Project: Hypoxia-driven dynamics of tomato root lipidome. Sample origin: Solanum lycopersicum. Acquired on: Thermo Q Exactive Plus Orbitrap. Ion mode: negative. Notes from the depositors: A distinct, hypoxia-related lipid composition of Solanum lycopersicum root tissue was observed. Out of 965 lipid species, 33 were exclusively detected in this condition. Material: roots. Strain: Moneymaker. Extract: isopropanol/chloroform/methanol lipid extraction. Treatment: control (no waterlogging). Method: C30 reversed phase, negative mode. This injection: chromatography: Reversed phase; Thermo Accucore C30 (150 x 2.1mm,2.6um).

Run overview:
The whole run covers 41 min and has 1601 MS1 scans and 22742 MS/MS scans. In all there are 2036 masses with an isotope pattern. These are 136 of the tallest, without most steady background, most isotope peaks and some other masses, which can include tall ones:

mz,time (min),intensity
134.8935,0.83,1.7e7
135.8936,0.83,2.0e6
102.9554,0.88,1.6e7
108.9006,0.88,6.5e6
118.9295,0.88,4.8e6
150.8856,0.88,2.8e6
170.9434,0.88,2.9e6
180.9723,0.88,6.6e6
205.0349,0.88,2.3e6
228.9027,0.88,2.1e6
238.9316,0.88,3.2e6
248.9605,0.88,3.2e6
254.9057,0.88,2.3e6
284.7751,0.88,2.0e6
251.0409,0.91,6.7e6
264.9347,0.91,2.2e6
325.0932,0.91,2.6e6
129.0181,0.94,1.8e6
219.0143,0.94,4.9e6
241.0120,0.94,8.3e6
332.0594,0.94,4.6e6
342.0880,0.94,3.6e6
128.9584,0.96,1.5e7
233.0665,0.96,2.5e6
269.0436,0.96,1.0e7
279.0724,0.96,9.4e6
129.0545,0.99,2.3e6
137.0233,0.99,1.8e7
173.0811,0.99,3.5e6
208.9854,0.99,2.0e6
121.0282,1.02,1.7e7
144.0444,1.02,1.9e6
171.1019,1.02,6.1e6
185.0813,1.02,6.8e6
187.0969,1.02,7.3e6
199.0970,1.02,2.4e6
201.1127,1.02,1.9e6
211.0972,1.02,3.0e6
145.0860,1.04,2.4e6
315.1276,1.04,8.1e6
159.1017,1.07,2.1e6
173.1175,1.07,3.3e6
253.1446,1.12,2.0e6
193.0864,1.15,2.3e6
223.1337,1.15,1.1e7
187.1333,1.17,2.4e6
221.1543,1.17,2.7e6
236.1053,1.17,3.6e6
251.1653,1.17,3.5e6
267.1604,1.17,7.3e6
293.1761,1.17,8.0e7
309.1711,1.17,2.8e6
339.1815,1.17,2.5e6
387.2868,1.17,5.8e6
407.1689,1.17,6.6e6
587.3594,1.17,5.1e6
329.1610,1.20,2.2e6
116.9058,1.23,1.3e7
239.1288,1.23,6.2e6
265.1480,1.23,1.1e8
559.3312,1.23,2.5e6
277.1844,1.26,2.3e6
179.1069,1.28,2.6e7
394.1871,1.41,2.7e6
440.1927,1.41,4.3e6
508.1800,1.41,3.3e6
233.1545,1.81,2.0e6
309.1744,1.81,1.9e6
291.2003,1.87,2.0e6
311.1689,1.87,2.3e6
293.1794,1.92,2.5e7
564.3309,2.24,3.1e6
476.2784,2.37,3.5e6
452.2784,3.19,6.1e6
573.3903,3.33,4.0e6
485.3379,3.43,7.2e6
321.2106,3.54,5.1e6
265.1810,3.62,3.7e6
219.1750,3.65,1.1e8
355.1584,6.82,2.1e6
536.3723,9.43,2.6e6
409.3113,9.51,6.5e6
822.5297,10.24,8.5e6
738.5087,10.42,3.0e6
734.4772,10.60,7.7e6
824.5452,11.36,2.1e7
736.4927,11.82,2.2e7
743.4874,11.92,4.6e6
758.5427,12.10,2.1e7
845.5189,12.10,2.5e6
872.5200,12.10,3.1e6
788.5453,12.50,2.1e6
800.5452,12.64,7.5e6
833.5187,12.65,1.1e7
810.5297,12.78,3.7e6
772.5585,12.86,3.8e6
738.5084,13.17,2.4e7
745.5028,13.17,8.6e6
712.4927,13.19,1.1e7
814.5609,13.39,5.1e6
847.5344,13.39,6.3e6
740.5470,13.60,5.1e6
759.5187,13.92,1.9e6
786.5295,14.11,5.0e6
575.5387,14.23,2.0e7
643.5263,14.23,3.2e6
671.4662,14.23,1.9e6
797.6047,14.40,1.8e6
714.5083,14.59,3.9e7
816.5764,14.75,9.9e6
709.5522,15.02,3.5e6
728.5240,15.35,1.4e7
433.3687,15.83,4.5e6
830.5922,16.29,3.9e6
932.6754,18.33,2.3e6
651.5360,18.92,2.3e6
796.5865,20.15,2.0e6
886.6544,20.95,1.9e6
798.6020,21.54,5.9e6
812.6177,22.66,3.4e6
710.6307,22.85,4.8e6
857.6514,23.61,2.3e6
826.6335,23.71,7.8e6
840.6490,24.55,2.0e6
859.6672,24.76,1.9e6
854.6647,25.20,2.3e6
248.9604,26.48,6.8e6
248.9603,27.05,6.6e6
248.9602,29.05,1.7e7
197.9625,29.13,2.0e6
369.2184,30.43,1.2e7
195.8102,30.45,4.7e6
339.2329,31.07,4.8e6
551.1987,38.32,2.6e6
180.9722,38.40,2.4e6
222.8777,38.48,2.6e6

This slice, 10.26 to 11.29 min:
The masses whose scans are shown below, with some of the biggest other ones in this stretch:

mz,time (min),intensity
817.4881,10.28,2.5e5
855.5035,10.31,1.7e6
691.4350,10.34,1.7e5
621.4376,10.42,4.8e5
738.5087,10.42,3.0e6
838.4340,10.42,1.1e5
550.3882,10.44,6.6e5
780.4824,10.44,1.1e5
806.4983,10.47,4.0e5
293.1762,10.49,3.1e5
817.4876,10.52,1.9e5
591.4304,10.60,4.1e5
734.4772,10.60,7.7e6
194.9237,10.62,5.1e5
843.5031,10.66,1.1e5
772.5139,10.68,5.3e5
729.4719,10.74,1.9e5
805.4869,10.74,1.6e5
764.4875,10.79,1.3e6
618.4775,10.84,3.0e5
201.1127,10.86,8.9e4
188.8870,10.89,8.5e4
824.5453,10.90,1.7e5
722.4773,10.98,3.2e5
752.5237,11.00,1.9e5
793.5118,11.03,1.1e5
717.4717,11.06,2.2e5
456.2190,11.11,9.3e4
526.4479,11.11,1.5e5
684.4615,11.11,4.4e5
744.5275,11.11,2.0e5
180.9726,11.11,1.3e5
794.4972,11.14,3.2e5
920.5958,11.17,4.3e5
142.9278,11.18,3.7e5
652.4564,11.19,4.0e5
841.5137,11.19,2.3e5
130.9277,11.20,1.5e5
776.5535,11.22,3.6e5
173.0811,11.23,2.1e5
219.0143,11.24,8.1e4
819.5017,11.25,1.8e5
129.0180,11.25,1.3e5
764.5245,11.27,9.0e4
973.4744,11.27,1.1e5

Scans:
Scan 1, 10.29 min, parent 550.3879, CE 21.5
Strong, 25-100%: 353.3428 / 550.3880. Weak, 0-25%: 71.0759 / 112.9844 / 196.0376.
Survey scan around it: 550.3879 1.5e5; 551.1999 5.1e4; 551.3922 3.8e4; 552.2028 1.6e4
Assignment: lysophosphatidylethanolamine; LPE 23:0; C28H58NO7P; [M-H]-.
Peaks:
- 550.3880: C28H57NO7P- (precursor)
- 353.3428: C23H45O2-
- 196.0376: C5H11NO5P-

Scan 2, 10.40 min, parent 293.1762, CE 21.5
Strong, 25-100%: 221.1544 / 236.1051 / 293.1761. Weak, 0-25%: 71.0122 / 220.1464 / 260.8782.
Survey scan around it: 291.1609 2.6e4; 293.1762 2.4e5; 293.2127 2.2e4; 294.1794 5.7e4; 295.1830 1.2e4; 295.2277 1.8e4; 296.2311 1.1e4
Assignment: Ion C17H25O4-, likely [M-H]- of C17H26O4; structure open. (p = 0.99).
Peaks:
- 293.1761: C17H25O4- (precursor)
- 236.1051: C13H16O4-•
- 221.1544: C14H21O2- loss of C3H4O2
- 220.1464: C14H20O2-•
Candidates for C17H26O4 [M-H]-, with the chance of each:
- 0.37 CC(C)(C)C1=CC(O)(CCC(=O)O)C=C(C(C)(C)C)C1=O
- 0.04 CCOC(=O)C1=CC(O)(C(C)(C)C)C(=O)C(C(C)(C)C)=C1
- 0.04 (3,5-ditert-butyl-4-hydroxyphenyl) 3-hydroxypropanoate, CC(C)(C)c1cc(OC(=O)CCO)cc(C(C)(C)C)c1O
- 0.55 not listed

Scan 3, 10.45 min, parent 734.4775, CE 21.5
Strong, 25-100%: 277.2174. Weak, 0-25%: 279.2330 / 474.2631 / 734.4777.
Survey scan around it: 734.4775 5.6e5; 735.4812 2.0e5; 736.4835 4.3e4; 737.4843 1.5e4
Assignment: phosphatidylethanolamine; PE 18:3_18:3; C41H70NO8P; [M-H]-.
Peaks:
- 734.4777: C41H69NO8P- (precursor)
- 474.2631: C23H41NO7P-
- 279.2330: C18H31O2-
- 277.2174: C18H29O2-

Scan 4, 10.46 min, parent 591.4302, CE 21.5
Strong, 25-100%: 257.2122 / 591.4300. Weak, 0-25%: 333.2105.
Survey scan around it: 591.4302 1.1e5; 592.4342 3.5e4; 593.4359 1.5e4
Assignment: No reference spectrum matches. Formula candidates: C34H60N2O4P- 0.27; C32H63O7S- 0.20.

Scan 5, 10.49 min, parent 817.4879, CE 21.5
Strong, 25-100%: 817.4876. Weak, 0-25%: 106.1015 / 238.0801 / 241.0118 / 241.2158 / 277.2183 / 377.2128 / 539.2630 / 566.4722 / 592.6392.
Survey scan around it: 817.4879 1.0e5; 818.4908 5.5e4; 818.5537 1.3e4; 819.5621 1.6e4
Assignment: PI 15:0_18:3, C42H75O13P, [M-H]-; phosphatidylinositol by its class-specific fragments.
Peaks:
- 817.4876: C42H74O13P- (precursor)
- 539.2630: C24H44O11P-
- 377.2128: C25H29O3-
- 241.0118: C6H10O8P-

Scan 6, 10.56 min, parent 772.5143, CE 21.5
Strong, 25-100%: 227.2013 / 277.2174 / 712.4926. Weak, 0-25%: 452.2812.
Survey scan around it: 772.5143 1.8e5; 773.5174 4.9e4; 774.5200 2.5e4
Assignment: phosphatidylcholine; PC 14:0_18:3; C40H74NO8P; [M+HCOO]-. Chain lengths come from the fragments; sn-positions and double-bond positions are open.
Peaks:
- 712.4926: C39H71NO8P- loss of C2H4O2
- 277.2174: C18H29O2-
- 227.2013: C14H27O2-

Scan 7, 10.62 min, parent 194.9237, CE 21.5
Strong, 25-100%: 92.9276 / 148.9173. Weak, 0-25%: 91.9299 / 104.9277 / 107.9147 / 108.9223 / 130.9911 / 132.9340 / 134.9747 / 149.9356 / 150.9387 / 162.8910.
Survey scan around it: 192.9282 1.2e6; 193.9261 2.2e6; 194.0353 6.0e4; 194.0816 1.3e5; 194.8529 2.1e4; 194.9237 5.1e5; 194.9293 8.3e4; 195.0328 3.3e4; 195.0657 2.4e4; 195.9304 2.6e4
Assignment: Likely inorganic or metal-containing ion. (p = 0.80)

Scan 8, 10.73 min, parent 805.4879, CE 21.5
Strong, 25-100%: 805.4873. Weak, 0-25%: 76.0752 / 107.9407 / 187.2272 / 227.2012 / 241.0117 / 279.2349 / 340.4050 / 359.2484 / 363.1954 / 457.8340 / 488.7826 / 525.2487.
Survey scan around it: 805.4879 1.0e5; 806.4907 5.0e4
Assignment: Best ion formula, uncertain: C41H74O13P-. This scan alone may not settle the call.

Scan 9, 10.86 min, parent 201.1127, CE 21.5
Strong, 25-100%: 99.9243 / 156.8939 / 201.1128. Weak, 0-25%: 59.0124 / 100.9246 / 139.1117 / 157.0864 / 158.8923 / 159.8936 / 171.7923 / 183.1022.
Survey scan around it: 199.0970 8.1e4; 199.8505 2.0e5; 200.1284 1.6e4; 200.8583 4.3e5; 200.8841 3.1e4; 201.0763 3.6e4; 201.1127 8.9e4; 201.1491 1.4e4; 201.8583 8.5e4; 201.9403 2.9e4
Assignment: Likely inorganic or metal-containing ion. This scan alone may not settle the call. (p = 0.78) The spectrum may be mixed.

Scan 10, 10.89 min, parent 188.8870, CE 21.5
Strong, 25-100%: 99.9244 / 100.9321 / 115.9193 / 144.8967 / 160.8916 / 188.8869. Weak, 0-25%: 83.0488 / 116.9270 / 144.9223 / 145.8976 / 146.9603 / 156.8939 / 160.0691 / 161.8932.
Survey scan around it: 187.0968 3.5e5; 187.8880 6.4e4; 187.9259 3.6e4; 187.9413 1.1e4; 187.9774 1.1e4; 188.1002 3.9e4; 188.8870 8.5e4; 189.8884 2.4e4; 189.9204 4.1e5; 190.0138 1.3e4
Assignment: Likely inorganic or metal-containing ion. (p = 0.80)

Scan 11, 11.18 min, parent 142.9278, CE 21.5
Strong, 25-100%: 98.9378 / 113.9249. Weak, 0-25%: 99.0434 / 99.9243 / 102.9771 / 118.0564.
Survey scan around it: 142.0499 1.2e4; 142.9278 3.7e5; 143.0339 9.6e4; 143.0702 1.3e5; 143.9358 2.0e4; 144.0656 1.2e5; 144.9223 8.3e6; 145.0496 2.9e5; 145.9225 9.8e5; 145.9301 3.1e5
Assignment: Likely inorganic or metal-containing ion. (p = 0.80)

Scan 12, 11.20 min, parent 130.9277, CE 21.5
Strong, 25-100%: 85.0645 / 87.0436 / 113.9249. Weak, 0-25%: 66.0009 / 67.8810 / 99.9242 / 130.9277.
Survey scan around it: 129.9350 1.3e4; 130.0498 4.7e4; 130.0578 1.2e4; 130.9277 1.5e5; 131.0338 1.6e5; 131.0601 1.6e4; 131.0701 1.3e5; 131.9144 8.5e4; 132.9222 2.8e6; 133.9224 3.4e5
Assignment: Likely inorganic or metal-containing ion. (p = 0.80) The spectrum may be mixed.

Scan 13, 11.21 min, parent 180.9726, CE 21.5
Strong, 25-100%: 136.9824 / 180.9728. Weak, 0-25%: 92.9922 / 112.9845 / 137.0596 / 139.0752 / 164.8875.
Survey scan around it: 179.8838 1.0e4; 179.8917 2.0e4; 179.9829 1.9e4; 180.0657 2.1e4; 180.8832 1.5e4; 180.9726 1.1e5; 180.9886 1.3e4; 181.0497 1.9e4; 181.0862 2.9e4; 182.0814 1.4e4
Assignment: Likely inorganic or metal-containing ion. (p = 0.80)

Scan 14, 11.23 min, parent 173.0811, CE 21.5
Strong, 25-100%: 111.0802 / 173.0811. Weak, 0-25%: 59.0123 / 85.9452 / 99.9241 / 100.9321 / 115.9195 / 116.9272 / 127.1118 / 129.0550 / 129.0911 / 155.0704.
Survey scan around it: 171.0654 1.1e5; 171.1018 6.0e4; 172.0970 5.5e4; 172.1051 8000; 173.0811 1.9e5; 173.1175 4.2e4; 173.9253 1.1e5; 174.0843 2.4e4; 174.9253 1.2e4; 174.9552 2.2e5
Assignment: Likely inorganic or metal-containing ion. This scan alone may not settle the call. (p = 0.78)

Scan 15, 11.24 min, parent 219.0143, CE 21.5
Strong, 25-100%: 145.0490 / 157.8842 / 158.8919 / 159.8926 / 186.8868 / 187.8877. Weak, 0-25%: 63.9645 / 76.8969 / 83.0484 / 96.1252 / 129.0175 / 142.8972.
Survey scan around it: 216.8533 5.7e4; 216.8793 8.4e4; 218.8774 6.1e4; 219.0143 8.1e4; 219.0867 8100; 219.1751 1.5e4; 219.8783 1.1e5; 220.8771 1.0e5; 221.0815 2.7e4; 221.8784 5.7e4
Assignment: Likely inorganic or metal-containing ion. (p = 0.80) The spectrum may be mixed.

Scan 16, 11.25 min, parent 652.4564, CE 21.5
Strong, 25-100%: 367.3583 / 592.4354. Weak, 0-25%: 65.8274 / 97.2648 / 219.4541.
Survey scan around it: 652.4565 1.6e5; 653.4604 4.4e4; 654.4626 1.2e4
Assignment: Ion formula C33H67NO9P-; adduct and structure open. (p = 0.97). Likely class: Glycerophospholipids.
Peaks:
- 592.4354: C31H63NO7P- loss of C2H4O2
- 367.3583: C24H47O2-

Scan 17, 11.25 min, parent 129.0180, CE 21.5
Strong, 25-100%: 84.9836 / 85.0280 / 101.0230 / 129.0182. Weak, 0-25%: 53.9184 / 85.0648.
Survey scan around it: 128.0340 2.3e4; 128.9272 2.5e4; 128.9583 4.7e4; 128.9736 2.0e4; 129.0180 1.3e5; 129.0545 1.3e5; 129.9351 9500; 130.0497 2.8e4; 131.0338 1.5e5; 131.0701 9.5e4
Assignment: Likely inorganic or metal-containing ion. This scan alone may not settle the call. (p = 0.78) The spectrum may be mixed.

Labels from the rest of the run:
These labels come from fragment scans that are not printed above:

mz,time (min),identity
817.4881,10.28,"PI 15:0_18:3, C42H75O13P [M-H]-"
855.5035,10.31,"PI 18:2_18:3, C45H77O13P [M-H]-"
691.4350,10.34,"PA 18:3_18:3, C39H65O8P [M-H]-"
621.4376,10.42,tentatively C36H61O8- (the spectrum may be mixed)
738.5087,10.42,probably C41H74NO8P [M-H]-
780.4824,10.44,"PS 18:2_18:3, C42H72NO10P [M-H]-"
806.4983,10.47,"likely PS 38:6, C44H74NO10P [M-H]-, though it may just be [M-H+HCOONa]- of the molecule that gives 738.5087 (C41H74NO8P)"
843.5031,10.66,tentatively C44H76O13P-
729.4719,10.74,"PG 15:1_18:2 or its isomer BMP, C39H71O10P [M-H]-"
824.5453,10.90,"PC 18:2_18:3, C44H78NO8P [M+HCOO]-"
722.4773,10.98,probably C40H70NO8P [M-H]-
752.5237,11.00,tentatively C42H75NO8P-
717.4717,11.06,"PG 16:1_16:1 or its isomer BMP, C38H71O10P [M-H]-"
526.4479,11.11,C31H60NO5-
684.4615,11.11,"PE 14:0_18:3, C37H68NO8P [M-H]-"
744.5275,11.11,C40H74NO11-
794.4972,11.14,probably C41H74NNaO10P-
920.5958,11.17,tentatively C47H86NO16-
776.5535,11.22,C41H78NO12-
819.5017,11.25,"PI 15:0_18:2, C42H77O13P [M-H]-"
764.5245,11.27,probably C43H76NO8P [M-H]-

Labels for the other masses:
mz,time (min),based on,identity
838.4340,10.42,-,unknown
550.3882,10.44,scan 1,"LPE 23:0, C28H58NO7P [M-H]-"
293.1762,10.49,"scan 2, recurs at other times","probably C17H26O4 [M-H]- (perhaps background, or a peak's tail)"
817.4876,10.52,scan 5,"PI 15:0_18:3, C42H75O13P [M-H]-"
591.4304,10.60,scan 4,unknown
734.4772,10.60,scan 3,"PE 18:3_18:3, C41H70NO8P [M-H]-"
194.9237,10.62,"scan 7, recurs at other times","probably an inorganic or metal-containing ion (perhaps background, or a peak's tail)"
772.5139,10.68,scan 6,"PC 14:0_18:3, C40H74NO8P [M+HCOO]-"
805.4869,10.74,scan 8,tentatively C41H74O13P-
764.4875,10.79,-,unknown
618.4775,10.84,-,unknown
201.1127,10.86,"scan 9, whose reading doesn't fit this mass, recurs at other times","unknown (perhaps background, or a peak's tail)"
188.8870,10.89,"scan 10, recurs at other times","probably an inorganic or metal-containing ion (perhaps background, or a peak's tail)"
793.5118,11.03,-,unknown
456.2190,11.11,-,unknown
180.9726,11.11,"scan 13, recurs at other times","probably an inorganic or metal-containing ion (perhaps background, or a peak's tail)"
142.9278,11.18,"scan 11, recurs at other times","probably an inorganic or metal-containing ion (perhaps background, or a peak's tail)"
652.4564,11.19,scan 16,C33H67NO9P-
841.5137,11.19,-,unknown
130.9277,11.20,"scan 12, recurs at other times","probably an inorganic or metal-containing ion (perhaps background, or a peak's tail)"
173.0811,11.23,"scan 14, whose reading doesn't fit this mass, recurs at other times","unknown (perhaps background, or a peak's tail)"
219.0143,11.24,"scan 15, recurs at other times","probably an inorganic or metal-containing ion (perhaps background, or a peak's tail)"
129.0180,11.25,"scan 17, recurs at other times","probably an inorganic or metal-containing ion (perhaps background, or a peak's tail)"
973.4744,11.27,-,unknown